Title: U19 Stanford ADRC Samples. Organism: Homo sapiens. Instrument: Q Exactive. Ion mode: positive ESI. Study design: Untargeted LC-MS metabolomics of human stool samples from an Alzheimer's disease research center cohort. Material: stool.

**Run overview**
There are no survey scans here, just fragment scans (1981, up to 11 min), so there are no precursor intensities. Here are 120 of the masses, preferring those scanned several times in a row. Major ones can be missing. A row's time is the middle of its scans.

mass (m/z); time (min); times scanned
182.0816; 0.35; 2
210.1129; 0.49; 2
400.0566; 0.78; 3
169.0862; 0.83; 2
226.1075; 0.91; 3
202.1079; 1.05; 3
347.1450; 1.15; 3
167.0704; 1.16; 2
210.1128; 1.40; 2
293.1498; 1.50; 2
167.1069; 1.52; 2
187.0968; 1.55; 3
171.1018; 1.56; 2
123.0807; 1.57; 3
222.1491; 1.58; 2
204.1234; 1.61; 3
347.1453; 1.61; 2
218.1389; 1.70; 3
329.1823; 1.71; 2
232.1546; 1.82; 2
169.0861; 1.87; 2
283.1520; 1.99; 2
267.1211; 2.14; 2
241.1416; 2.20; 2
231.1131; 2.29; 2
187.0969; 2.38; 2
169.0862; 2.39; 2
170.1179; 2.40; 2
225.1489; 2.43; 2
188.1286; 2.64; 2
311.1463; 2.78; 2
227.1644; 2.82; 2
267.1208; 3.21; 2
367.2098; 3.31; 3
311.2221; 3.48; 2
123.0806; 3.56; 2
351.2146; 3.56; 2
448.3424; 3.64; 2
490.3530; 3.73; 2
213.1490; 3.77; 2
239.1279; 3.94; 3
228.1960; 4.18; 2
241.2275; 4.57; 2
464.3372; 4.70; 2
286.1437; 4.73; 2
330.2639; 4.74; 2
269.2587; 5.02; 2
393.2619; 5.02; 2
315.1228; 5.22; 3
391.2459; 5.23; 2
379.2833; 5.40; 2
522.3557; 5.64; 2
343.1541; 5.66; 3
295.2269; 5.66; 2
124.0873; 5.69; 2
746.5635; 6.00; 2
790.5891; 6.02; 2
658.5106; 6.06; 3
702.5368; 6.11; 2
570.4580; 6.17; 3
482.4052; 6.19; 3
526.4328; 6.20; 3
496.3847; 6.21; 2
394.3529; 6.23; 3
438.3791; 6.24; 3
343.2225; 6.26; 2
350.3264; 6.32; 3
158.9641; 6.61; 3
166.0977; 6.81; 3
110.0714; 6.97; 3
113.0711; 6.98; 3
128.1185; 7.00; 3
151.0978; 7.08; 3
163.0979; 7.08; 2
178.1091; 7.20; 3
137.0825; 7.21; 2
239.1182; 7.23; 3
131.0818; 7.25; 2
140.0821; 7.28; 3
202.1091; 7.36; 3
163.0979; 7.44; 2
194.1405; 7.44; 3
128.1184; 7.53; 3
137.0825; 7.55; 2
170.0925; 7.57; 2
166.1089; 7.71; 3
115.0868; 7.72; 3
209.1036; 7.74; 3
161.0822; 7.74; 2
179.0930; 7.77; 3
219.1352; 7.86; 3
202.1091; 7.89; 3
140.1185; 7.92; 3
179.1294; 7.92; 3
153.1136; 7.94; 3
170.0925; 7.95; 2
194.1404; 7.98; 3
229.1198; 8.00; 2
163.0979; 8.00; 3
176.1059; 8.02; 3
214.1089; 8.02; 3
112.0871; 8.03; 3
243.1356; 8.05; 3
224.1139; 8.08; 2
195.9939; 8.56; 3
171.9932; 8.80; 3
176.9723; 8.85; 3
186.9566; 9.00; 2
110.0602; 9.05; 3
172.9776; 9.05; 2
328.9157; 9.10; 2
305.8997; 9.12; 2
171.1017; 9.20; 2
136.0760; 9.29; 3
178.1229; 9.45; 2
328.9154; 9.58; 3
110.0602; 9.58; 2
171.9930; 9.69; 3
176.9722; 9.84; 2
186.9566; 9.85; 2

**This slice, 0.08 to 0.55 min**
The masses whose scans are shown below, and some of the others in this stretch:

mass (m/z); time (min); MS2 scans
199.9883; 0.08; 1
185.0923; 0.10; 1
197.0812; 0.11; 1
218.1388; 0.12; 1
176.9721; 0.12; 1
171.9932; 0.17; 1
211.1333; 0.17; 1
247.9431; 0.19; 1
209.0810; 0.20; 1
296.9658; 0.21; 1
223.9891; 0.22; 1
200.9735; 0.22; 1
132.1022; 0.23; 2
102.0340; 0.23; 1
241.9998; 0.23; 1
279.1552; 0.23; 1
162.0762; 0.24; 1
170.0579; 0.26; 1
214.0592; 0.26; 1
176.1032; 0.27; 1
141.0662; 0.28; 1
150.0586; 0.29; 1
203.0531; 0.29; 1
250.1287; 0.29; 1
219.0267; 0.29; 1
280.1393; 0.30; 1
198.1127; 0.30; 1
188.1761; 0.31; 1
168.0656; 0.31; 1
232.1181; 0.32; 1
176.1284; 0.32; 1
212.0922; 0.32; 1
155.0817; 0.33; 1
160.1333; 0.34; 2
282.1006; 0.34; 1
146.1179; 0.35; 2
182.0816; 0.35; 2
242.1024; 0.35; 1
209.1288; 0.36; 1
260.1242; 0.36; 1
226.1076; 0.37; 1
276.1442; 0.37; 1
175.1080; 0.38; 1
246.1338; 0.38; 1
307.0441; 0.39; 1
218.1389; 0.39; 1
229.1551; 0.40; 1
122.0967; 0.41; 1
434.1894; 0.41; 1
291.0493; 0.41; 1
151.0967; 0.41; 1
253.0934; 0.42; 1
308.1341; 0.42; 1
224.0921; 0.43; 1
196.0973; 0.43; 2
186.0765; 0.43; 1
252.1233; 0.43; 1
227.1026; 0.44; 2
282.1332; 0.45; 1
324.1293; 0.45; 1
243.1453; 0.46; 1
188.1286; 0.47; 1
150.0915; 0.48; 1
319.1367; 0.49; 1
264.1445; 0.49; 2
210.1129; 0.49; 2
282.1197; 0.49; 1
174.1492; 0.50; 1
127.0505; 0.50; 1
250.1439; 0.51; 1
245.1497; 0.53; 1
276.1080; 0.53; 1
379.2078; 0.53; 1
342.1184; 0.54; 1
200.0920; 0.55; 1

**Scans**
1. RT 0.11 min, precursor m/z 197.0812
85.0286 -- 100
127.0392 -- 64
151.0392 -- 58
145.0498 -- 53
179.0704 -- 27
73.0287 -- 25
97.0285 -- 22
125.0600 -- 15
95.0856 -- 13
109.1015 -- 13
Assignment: C10H13O4+ fits the precursor's mass; [M+H]+ of C10H12O4. Structure not assigned.
Peak formulas, by exact mass:
73.0287 = C3H5O2+
85.0286 = C4H5O2+
95.0856 = C7H11+
97.0285 = C5H5O2+
109.1015 = C8H13+ loss of C2O4
125.0600 = C7H9O2+ loss of C3H4O2
127.0392 = C6H7O3+ loss of C4H6O
145.0498 = C6H9O4+ loss of C4H4
151.0392 = C8H7O3+ loss of C2H6O
179.0704 = C10H11O3+ loss of H2O

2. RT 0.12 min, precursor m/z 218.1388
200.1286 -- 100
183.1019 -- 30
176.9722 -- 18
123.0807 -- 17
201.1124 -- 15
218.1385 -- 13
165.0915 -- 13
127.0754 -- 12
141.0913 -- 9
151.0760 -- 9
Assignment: Composition C10H20NO4+; not identified further.
Peak formulas, by exact mass:
123.0807 = C8H11O+
127.0754 = C7H11O2+ loss of C3H9NO2
141.0913 = C8H13O2+ loss of C2H7NO2
151.0760 = C9H11O2+
165.0915 = C10H13O2+ loss of 2 H2O + NH3
183.1019 = C10H15O3+ loss of H2O + NH3
200.1286 = C10H18NO3+ loss of H2O
201.1124 = C10H17O4+ loss of NH3
218.1385 = C10H20NO4+ (precursor)

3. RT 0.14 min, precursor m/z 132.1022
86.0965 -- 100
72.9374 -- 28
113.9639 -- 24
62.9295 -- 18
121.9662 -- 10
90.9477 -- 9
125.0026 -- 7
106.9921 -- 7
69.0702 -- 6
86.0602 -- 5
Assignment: Likely formula C6H13NO2 ([M+H]+, ion C6H14NO2+).
Peak formulas, by exact mass:
69.0702 = C5H9+ loss of CH5NO2
86.0602 = C4H8NO+ loss of C2H6O
86.0965 = C5H12N+ loss of CH2O2
Ranked candidates for C6H13NO2 [M+H]+:
Leucine, CC(C)CC(N)C(=O)O (0.11)
Isoleucine, CCC(C)C(N)C(=O)O (0.11)
Norleucine, CCCCC(N)C(=O)O (0.03)
none of these (0.75)

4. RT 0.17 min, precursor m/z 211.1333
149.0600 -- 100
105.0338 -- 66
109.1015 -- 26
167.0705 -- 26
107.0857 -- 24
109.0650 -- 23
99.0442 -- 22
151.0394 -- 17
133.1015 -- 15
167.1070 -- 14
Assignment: By mass alone: 133.1015 C10H13+, 109.1015 C8H13+, 109.0650 C7H9O+, 107.0857 C8H11+, 99.0442 C5H7O2+.

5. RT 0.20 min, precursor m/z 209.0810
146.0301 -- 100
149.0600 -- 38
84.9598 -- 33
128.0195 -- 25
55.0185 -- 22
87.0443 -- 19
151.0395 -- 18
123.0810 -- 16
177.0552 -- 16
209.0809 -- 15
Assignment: Composition C11H13O4+; not identified further.

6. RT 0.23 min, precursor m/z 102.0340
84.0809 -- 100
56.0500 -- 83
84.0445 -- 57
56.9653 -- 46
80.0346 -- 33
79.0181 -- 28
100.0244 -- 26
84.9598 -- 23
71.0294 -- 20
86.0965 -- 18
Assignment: Not annotated.

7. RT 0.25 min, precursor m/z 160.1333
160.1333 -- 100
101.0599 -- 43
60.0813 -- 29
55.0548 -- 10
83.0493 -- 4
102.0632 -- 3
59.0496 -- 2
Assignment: Composition C8H18NO2+; not identified further.
Peak formulas, by exact mass:
55.0548 = C4H7+
60.0813 = C3H10N+
83.0493 = C5H7O+
101.0599 = C5H9O2+ loss of C3H9N
160.1333 = C8H18NO2+ (precursor)

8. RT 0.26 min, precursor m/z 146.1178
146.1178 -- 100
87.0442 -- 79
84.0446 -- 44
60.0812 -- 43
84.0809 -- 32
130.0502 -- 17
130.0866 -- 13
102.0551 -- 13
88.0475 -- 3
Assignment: Composition C7H16NO2+; not identified further.
Peak formulas, by exact mass:
60.0812 = C3H10N+ loss of C4H6O2
84.0446 = C4H6NO+
84.0809 = C5H10N+ loss of C2H6O2
87.0442 = C4H7O2+ loss of C3H9N
102.0551 = C4H8NO2+ loss of C3H8
130.0866 = C6H12NO2+ loss of CH4
146.1178 = C7H16NO2+ (precursor)

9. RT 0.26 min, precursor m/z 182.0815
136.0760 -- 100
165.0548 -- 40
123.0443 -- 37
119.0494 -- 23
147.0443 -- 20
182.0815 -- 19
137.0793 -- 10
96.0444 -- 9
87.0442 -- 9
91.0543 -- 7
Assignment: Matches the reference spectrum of Tyrosine. Formula C9H11NO3, ion [M+H]+, structure NC(Cc1ccc(O)cc1)C(=O)O.
Peak formulas, by exact mass:
91.0543 = C7H7+ loss of C2H5NO3
119.0494 = C8H7O+ loss of CH5NO2
123.0443 = C7H7O2+ loss of C2H5NO
136.0760 = C8H10NO+ loss of CH2O2
147.0443 = C9H7O2+ loss of H2O + NH3
165.0548 = C9H9O3+ loss of NH3
182.0815 = C9H12NO3+ (precursor)

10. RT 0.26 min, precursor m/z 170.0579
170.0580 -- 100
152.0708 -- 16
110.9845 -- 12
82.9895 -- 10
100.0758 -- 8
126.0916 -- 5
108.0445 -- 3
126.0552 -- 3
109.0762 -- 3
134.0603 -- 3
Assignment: Tentative composition C6H13KNO2+. This ion alone may not settle the call.

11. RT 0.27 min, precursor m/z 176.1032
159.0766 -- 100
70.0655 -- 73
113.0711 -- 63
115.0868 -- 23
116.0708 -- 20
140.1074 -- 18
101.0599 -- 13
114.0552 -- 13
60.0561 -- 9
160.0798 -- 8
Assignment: Putatively Citrulline (C6H13N3O3, [M+H]+): NC(=O)NCCCC(N)C(=O)O.
Peak formulas, by exact mass:
70.0655 = C4H8N+
113.0711 = C5H9N2O+ loss of CH5NO2
114.0552 = C5H8NO2+ loss of CH6N2O
115.0868 = C5H11N2O+ loss of CH3NO2
116.0708 = C5H10NO2+ from *CCCC(N)C(=O)O
159.0766 = C6H11N2O3+ loss of NH3

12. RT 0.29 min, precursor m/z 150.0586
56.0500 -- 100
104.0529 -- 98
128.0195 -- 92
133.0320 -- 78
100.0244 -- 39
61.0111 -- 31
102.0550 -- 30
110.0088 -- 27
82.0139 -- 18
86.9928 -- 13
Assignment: Best structure, with high confidence: Methionine, CSCCC(N)C(=O)O (C5H11NO2S, [M+H]+). Class: Carboxylic acids and derivatives.
Peak formulas, by exact mass:
56.0500 = C3H6N+ loss of C2H6O2S
61.0111 = C2H5S+ loss of C3H7NO2
102.0550 = C4H8NO2+ loss of CH4S
104.0529 = C4H10NS+ loss of CH2O2
133.0320 = C5H9O2S+ loss of NH3
Ranked candidates for C5H11NO2S [M+H]+:
Methionine, CSCCC(N)C(=O)O (0.92)
none of these (0.08)

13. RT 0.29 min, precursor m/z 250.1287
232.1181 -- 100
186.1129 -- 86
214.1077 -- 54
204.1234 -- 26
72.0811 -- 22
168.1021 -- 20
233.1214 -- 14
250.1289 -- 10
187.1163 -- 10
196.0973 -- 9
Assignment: Likely formula C10H19NO6 ([M+H]+, ion C10H20NO6+). Class: Carboxylic acids and derivatives.
Peak formulas, by exact mass:
72.0811 = C4H10N+
168.1021 = C9H14NO2+
186.1129 = C9H16NO3+ loss of CH2O2 + H2O
196.0973 = C10H14NO3+ loss of 3 H2O
204.1234 = C9H18NO4+ loss of CH2O2
214.1077 = C10H16NO4+ loss of 2 H2O
232.1181 = C10H18NO5+ loss of H2O
250.1289 = C10H20NO6+ (precursor)
Ranked candidates for C10H19NO6 [M+H]+:
CC(C)C(NCC1(O)OCC(O)C1O)C(=O)O (in silico) (0.14)
CC(C)C(NCC(=O)C(O)C(O)CO)C(=O)O (0.13)
O=C(O)CCCCNCC1(O)OCC(O)C1O (0.04)
none of these (0.69)

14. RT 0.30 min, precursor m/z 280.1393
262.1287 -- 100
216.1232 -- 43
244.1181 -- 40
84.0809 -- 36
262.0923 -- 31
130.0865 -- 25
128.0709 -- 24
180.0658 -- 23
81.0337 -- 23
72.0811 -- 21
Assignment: Likely formula C11H21NO7 ([M+H]+, ion C11H22NO7+). Class: Carboxylic acids and derivatives.
Peak formulas, by exact mass:
72.0811 = C4H10N+
81.0337 = C5H5O+
84.0809 = C5H10N+
128.0709 = C6H10NO2+
130.0865 = C6H12NO2+
180.0658 = C9H10NO3+
216.1232 = C10H18NO4+ loss of CH2O2 + H2O
244.1181 = C11H18NO5+ loss of 2 H2O
262.1287 = C11H20NO6+ loss of H2O
Ranked candidates for C11H21NO7 [M+H]+:
CC(C)C(NCC(=O)C(O)C(O)C(O)CO)C(=O)O (0.14)
N-(1-Deoxy-1-fructosyl)valine, CC(C)C(NCC1(O)OC(CO)C(O)C1O)C(=O)O (0.11)
N-(1-deoxy-fructopyranos-1-yl)-valine betaine, CC(C)C(NCC1(O)OCC(O)C(O)C1O)C(=O)O (0.09)
none of these (0.66)

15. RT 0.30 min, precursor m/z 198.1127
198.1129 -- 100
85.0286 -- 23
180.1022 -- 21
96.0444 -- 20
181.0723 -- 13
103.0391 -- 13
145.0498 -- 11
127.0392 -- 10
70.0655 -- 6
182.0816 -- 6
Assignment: Ion C10H16NO3+; neutral C10H15NO3, RDBE 4; structure open.
Peak formulas, by exact mass:
70.0655 = C4H8N+
85.0286 = C4H5O2+
96.0444 = C5H6NO+
103.0391 = C4H7O3+ loss of C6H9N
127.0392 = C6H7O3+ loss of C4H9N
180.1022 = C10H14NO2+ loss of H2O
182.0816 = C9H12NO3+ loss of CH4
198.1129 = C10H16NO3+ (precursor)

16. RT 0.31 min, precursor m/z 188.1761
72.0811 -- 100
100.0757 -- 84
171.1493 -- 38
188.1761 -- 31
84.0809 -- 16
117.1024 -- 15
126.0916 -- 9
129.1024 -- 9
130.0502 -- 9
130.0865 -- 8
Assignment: [M+H]+ of N1-Acetylspermidine (C9H21N3O); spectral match. CC(=O)NCCCNCCCCN Stereochemistry is not determined.
Peak formulas, by exact mass:
72.0811 = C4H10N+ from *CCCCN
84.0809 = C5H10N+
100.0757 = C5H10NO+ from *CCCNC(C)=O
117.1024 = C5H13N2O+ from *NCCCNC(C)=O
129.1024 = C6H13N2O+ from *CNCCCNC(C)=O
171.1493 = C9H19N2O+ loss of NH3
188.1761 = C9H22N3O+ (precursor)

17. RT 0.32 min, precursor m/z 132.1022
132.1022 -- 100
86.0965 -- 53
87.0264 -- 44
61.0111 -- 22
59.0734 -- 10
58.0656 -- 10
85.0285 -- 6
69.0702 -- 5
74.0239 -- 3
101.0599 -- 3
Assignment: Likely formula C6H13NO2 ([M+H]+, ion C6H14NO2+). Class: Carboxylic acids and derivatives.
Peak formulas, by exact mass:
58.0656 = C3H8N+ loss of C3H6O2
69.0702 = C5H9+ loss of CH5NO2
74.0239 = C2H4NO2+ loss of C4H10
86.0965 = C5H12N+ loss of CH2O2
101.0599 = C5H9O2+ loss of CH5N
132.1022 = C6H14NO2+ (precursor)
Ranked candidates for C6H13NO2 [M+H]+:
Leucine, CC(C)CC(N)C(=O)O (0.27)
Isoleucine, CCC(C)C(N)C(=O)O (0.13)
Norleucine, CCCCC(N)C(=O)O (0.03)
none of these (0.57)

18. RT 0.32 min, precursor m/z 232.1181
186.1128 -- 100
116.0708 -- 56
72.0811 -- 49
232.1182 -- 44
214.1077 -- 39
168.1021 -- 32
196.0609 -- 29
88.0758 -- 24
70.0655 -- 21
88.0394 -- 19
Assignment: Comes out with scan 13, and together they fit one molecule, C10H19NO6, as [M+H]+ there and [M+H-H2O]+ here. The ion is then C10H18NO5+.
Peak formulas, by exact mass:
70.0655 = C4H8N+
72.0811 = C4H10N+
88.0394 = C3H6NO2+
88.0758 = C4H10NO+
116.0708 = C5H10NO2+
168.1021 = C9H14NO2+ loss of CH2O2 + H2O
186.1128 = C9H16NO3+ loss of CH2O2
214.1077 = C10H16NO4+ loss of H2O
232.1182 = C10H18NO5+ (precursor)

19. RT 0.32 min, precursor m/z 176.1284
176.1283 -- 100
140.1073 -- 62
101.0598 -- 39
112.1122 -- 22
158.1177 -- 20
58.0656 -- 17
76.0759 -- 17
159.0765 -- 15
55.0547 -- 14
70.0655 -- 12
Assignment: Likely formula C8H17NO3 ([M+H]+, ion C8H18NO3+).
Peak formulas, by exact mass:
55.0547 = C4H7+
58.0656 = C3H8N+
70.0655 = C4H8N+
76.0759 = C3H10NO+
101.0598 = C5H9O2+ loss of C3H9NO
112.1122 = C7H14N+ loss of CH2O2 + H2O
140.1073 = C8H14NO+ loss of 2 H2O
158.1177 = C8H16NO2+ loss of H2O
176.1283 = C8H18NO3+ (precursor)
Ranked candidates for C8H17NO3 [M+H]+:
5-(2-hydroxypropylamino)pentanoic acid, CC(O)CNCCCCC(=O)O (0.33)
5-(1-hydroxypropan-2-ylamino)pentanoic acid, CC(CO)NCCCCC(=O)O (0.06)
none of these (0.61)

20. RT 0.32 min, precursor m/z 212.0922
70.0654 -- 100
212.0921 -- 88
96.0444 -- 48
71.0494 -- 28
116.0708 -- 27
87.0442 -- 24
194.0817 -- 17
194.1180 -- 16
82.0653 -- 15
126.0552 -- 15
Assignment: Likely formula C10H13NO4 ([M+H]+, ion C10H14NO4+).
Peak formulas, by exact mass:
70.0654 = C4H8N+
71.0494 = C4H7O+
82.0653 = C5H8N+
87.0442 = C4H7O2+
96.0444 = C5H6NO+
116.0708 = C5H10NO2+ loss of C5H4O2
126.0552 = C6H8NO2+ loss of C4H6O2
194.0817 = C10H12NO3+ loss of H2O
212.0921 = C10H14NO4+ (precursor)

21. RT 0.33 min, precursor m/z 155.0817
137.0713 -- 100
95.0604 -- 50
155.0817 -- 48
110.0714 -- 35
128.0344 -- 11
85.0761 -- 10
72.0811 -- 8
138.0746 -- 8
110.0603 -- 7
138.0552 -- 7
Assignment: Likely formula C7H10N2O2 ([M+H]+, ion C7H11N2O2+).
Peak formulas, by exact mass:
72.0811 = C4H10N+ loss of C3HNO2
85.0761 = C4H9N2+ loss of C3H2O2
95.0604 = C5H7N2+ loss of C2H4O2
110.0603 = C6H8NO+ loss of CH3NO
137.0713 = C7H9N2O+ loss of H2O
138.0552 = C7H8NO2+ loss of NH3
155.0817 = C7H11N2O2+ (precursor)
Ranked candidates for C7H10N2O2 [M+H]+:
3-(1-methylimidazol-4-yl)propanoic acid, Cn1cnc(CCC(=O)O)c1 (0.13)
none of these (0.87)

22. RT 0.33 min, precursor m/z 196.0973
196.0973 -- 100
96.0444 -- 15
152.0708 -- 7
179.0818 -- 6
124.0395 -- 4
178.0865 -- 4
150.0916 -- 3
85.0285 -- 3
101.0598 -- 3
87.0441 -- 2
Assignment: Tentative composition C10H14NO3+.
Peak formulas, by exact mass:
85.0285 = C4H5O2+
87.0441 = C4H7O2+
96.0444 = C5H6NO+
101.0598 = C5H9O2+ loss of C5H5NO
124.0395 = C6H6NO2+ loss of C4H8O
150.0916 = C9H12NO+ loss of CH2O2
152.0708 = C8H10NO2+ loss of C2H4O
178.0865 = C10H12NO2+ loss of H2O
196.0973 = C10H14NO3+ (precursor)

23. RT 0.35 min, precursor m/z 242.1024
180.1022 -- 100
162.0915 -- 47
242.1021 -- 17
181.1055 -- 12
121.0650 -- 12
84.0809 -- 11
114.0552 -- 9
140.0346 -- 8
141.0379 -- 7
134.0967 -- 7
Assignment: Composition C11H16NO5+; not identified further.
Peak formulas, by exact mass:
84.0809 = C5H10N+
114.0552 = C5H8NO2+
121.0650 = C8H9O+
134.0967 = C9H12N+
140.0346 = C6H6NO3+
162.0915 = C10H12NO+ loss of CH4O4
180.1022 = C10H14NO2+ loss of CH2O3
242.1021 = C11H16NO5+ (precursor)

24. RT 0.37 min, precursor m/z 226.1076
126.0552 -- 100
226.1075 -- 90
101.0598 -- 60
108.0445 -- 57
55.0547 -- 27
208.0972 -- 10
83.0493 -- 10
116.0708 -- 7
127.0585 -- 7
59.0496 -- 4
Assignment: Composition C11H16NO4+; not identified further.
Peak formulas, by exact mass:
55.0547 = C4H7+
59.0496 = C3H7O+
83.0493 = C5H7O+
101.0598 = C5H9O2+
108.0445 = C6H6NO+
116.0708 = C5H10NO2+
126.0552 = C6H8NO2+
208.0972 = C11H14NO3+ loss of H2O
226.1075 = C11H16NO4+ (precursor)

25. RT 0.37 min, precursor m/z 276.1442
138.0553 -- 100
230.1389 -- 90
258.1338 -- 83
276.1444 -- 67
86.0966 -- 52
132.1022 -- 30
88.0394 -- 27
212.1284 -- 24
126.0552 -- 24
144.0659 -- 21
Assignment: Composition C12H22NO6+; not identified further.
Peak formulas, by exact mass:
86.0966 = C5H12N+
88.0394 = C3H6NO2+
126.0552 = C6H8NO2+
132.1022 = C6H14NO2+
138.0553 = C7H8NO2+
144.0659 = C6H10NO3+
212.1284 = C11H18NO3+ loss of CH2O2 + H2O
230.1389 = C11H20NO4+ loss of CH2O2
258.1338 = C12H20NO5+ loss of H2O
276.1444 = C12H22NO6+ (precursor)
Ranked candidates for C12H23NO7 [M+H-H2O]+:
CC(C)CC(NC(C=O)C(O)C(O)C(O)CO)C(=O)O (0.25)
CC(C)CC(NCC(=O)C(O)C(O)C(O)CO)C(=O)O (0.06)
none of these (0.69)

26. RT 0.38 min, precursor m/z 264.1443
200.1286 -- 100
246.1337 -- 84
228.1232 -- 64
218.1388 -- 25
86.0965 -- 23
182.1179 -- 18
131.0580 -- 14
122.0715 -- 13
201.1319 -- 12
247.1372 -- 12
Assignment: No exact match. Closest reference: a known compound, CC(C)CC(NC(C=O)C(O)C(O)C(O)CO)C(=O)O ([M+H]+ 294.1547), shifted by -30.0106 (-CH2O). 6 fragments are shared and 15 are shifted. Likely C11H21NO6, observed as [M+H]+. The formula is firmer than the structure.
Peak formulas, by exact mass:
86.0965 = C5H12N+
182.1179 = C10H16NO2+
200.1286 = C10H18NO3+ loss of CH2O2 + H2O
218.1388 = C10H20NO4+ loss of CH2O2
228.1232 = C11H18NO4+ loss of 2 H2O
246.1337 = C11H20NO5+ loss of H2O

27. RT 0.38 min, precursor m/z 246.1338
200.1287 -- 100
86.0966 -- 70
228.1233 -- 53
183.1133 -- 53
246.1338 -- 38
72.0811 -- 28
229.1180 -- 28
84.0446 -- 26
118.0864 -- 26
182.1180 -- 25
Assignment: Composition C11H20NO5+; not identified further. Class: Carboxylic acids and derivatives.
Peak formulas, by exact mass:
72.0811 = C4H10N+
84.0446 = C4H6NO+
86.0966 = C5H12N+
118.0864 = C5H12NO2+
182.1180 = C10H16NO2+ loss of CH2O2 + H2O
200.1287 = C10H18NO3+ loss of CH2O2
228.1233 = C11H18NO4+ loss of H2O
246.1338 = C11H20NO5+ (precursor)

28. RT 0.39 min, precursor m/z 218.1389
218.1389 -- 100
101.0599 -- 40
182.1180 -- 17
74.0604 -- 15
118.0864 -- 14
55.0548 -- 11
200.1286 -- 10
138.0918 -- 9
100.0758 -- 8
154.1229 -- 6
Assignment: Composition C10H20NO4+; not identified further.
Peak formulas, by exact mass:
55.0548 = C4H7+
74.0604 = C3H8NO+
100.0758 = C5H10NO+
101.0599 = C5H9O2+
118.0864 = C5H12NO2+
138.0918 = C8H12NO+
154.1229 = C9H16NO+ loss of CH2O2 + H2O
182.1180 = C10H16NO2+ loss of 2 H2O
200.1286 = C10H18NO3+ loss of H2O
218.1389 = C10H20NO4+ (precursor)

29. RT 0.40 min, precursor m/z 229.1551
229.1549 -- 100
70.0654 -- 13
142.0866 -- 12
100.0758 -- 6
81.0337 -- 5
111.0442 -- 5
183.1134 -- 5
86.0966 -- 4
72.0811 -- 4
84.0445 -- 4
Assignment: Composition C11H21N2O3+; not identified further.
Peak formulas, by exact mass:
70.0654 = C4H8N+
72.0811 = C4H10N+
81.0337 = C5H5O+
84.0445 = C4H6NO+
86.0966 = C5H12N+
100.0758 = C5H10NO+
111.0442 = C6H7O2+
142.0866 = C7H12NO2+ loss of C4H9NO
183.1134 = C9H15N2O2+ loss of C2H6O
229.1549 = C11H21N2O3+ (precursor)

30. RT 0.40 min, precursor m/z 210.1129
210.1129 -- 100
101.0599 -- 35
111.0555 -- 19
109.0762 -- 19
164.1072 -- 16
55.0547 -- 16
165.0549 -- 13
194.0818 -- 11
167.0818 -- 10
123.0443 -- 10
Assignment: Likely formula C11H15NO3 ([M+H]+, ion C11H16NO3+).
Peak formulas, by exact mass:
55.0547 = C4H7+
101.0599 = C5H9O2+
123.0443 = C7H7O2+ loss of C4H9NO
164.1072 = C10H14NO+ loss of CH2O2
165.0549 = C9H9O3+ loss of C2H7N
194.0818 = C10H12NO3+ loss of CH4
210.1129 = C11H16NO3+ (precursor)

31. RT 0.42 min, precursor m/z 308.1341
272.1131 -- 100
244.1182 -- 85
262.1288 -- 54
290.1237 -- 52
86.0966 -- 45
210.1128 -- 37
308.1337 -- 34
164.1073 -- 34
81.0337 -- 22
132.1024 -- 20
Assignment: Likely formula C12H21NO8 ([M+H]+, ion C12H22NO8+).
Peak formulas, by exact mass:
81.0337 = C5H5O+
86.0966 = C5H12N+
132.1024 = C6H14NO2+
164.1073 = C10H14NO+
210.1128 = C11H16NO3+
244.1182 = C11H18NO5+ loss of CH2O2 + H2O
262.1288 = C11H20NO6+ loss of CH2O2
272.1131 = C12H18NO6+ loss of 2 H2O
290.1237 = C12H20NO7+ loss of H2O
308.1337 = C12H22NO8+ (precursor)
Ranked candidates for C12H21NO8 [M+H]+:
CC(C)CC(NC(=O)C1OC(O)C(O)C(O)C1O)C(=O)O (in silico) (0.14)
CCC(C)C(NC(=O)C1OC(O)C(O)C(O)C1O)C(=O)O (in silico) (0.03)
none of these (0.83)

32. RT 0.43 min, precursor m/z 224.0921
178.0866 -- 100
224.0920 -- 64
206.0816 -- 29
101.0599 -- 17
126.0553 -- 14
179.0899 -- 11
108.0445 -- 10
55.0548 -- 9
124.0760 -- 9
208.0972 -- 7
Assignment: Likely formula C11H13NO4 ([M+H]+, ion C11H14NO4+).
Peak formulas, by exact mass:
55.0548 = C4H7+
101.0599 = C5H9O2+
108.0445 = C6H6NO+
124.0760 = C7H10NO+
126.0553 = C6H8NO2+ loss of C5H6O2
178.0866 = C10H12NO2+ loss of CH2O2
206.0816 = C11H12NO3+ loss of H2O
224.0920 = C11H14NO4+ (precursor)

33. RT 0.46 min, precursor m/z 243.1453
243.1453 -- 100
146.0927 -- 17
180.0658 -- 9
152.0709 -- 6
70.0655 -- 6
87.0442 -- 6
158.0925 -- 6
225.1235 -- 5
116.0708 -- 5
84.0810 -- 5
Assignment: Likely formula C10H18N4O3 ([M+H]+, ion C10H19N4O3+).
Peak formulas, by exact mass:
70.0655 = C4H8N+
84.0810 = C5H10N+
87.0442 = C4H7O2+
116.0708 = C5H10NO2+
146.0927 = C5H12N3O2+ loss of C5H7NO
152.0709 = C8H10NO2+ loss of C2H9N3O
158.0925 = C6H12N3O2+ loss of C4H7NO
243.1453 = C10H19N4O3+ (precursor)

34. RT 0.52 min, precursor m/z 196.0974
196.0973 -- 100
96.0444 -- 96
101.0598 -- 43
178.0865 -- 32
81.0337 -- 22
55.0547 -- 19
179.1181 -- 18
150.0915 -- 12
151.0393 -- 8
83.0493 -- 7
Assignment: Likely formula C10H13NO3 ([M+H]+, ion C10H14NO3+).
Peak formulas, by exact mass:
55.0547 = C4H7+
81.0337 = C5H5O+
83.0493 = C5H7O+
96.0444 = C5H6NO+
101.0598 = C5H9O2+ loss of C5H5NO
150.0915 = C9H12NO+ loss of CH2O2
151.0393 = C8H7O3+ loss of C2H7N
178.0865 = C10H12NO2+ loss of H2O
196.0973 = C10H14NO3+ (precursor)

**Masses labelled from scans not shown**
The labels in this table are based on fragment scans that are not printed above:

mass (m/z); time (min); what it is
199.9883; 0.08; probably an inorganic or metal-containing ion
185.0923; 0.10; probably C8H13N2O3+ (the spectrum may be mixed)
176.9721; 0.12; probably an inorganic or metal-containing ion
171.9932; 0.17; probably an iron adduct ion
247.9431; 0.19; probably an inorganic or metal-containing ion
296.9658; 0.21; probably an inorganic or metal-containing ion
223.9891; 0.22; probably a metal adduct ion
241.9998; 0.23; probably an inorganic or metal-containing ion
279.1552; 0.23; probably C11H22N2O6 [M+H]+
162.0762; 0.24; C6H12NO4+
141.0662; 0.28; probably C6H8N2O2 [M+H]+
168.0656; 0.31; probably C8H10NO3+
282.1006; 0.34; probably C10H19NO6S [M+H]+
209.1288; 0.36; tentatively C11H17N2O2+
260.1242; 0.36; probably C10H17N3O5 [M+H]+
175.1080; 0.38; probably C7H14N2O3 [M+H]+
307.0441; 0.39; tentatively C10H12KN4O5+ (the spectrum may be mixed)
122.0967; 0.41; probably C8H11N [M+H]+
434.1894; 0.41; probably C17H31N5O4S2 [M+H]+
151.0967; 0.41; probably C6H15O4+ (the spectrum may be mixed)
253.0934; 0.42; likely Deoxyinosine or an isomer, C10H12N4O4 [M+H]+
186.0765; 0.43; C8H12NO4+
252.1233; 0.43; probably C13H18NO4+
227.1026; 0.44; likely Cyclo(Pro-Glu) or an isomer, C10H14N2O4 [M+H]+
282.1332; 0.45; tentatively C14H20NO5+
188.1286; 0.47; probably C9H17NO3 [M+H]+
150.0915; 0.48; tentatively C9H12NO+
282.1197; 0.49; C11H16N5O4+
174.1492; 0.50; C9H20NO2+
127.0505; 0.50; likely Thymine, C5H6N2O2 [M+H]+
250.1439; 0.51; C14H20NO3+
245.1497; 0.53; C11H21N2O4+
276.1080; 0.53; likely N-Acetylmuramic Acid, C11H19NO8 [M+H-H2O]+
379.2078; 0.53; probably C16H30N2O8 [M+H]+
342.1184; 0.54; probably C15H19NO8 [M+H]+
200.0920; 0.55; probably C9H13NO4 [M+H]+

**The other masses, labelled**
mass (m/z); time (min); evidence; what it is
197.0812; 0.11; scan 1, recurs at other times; probably C10H12O4 [M+H]+ (perhaps background, or a peak's tail)
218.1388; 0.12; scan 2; C10H20NO4+
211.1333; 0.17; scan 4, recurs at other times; unassigned (perhaps background, or a peak's tail)
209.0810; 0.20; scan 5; probably C11H13O4+
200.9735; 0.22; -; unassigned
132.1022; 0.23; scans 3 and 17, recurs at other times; probably C6H13NO2 [M+H]+ (perhaps background, or a peak's tail)
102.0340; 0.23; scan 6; unassigned
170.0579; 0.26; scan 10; tentatively C6H13KNO2+
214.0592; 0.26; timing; probably [M+K]+ of the molecule that gives 176.1032 (putatively Citrulline)
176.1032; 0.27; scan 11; putatively Citrulline, C6H13N3O3 [M+H]+
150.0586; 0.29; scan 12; Methionine, C5H11NO2S [M+H]+
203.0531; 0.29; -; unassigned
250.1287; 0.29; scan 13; probably C10H19NO6 [M+H]+
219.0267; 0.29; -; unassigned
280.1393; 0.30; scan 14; probably C11H21NO7 [M+H]+
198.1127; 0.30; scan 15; C10H16NO3+
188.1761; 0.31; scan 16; putatively N1-Acetylspermidine, C9H21N3O [M+H]+
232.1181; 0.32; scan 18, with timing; probably [M+H-H2O]+ of the molecule that gives 250.1287 (C10H19NO6)
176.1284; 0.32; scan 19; probably C8H17NO3 [M+H]+
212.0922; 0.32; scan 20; probably C10H13NO4 [M+H]+
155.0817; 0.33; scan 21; probably C7H10N2O2 [M+H]+
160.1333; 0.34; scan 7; C8H18NO2+
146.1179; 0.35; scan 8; C7H16NO2+
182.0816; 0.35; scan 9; putatively Tyrosine, C9H11NO3 [M+H]+
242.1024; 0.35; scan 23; C11H16NO5+
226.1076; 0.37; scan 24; C11H16NO4+
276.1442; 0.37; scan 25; C12H22NO6+
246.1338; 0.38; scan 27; C11H20NO5+
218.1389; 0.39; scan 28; C10H20NO4+
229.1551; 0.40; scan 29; C11H21N2O3+
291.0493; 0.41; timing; probably [M+K]+ of the molecule that gives 253.0934 (likely Deoxyinosine or an isomer)
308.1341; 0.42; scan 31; probably C12H21NO8 [M+H]+
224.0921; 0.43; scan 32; probably C11H13NO4 [M+H]+
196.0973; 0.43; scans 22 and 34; probably C10H13NO3 [M+H]+
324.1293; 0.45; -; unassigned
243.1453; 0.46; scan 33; probably C10H18N4O3 [M+H]+
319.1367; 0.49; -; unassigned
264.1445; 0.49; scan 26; probably C11H21NO6 [M+H]+
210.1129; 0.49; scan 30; probably C11H15NO3 [M+H]+

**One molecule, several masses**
- At 0.27 min, 2 masses probably come from one molecule, putatively Citrulline (C6H13N3O3): 176.1032 [M+H]+ and 214.0592 [M+K]+.
- At 0.29 min, 2 masses probably come from one molecule, C10H19NO6: 250.1287 [M+H]+ and 232.1181 [M+H-H2O]+.
- At 0.42 min, 2 masses probably come from one molecule, likely Deoxyinosine or an isomer (C10H12N4O4): 253.0934 [M+H]+ and 291.0493 [M+K]+.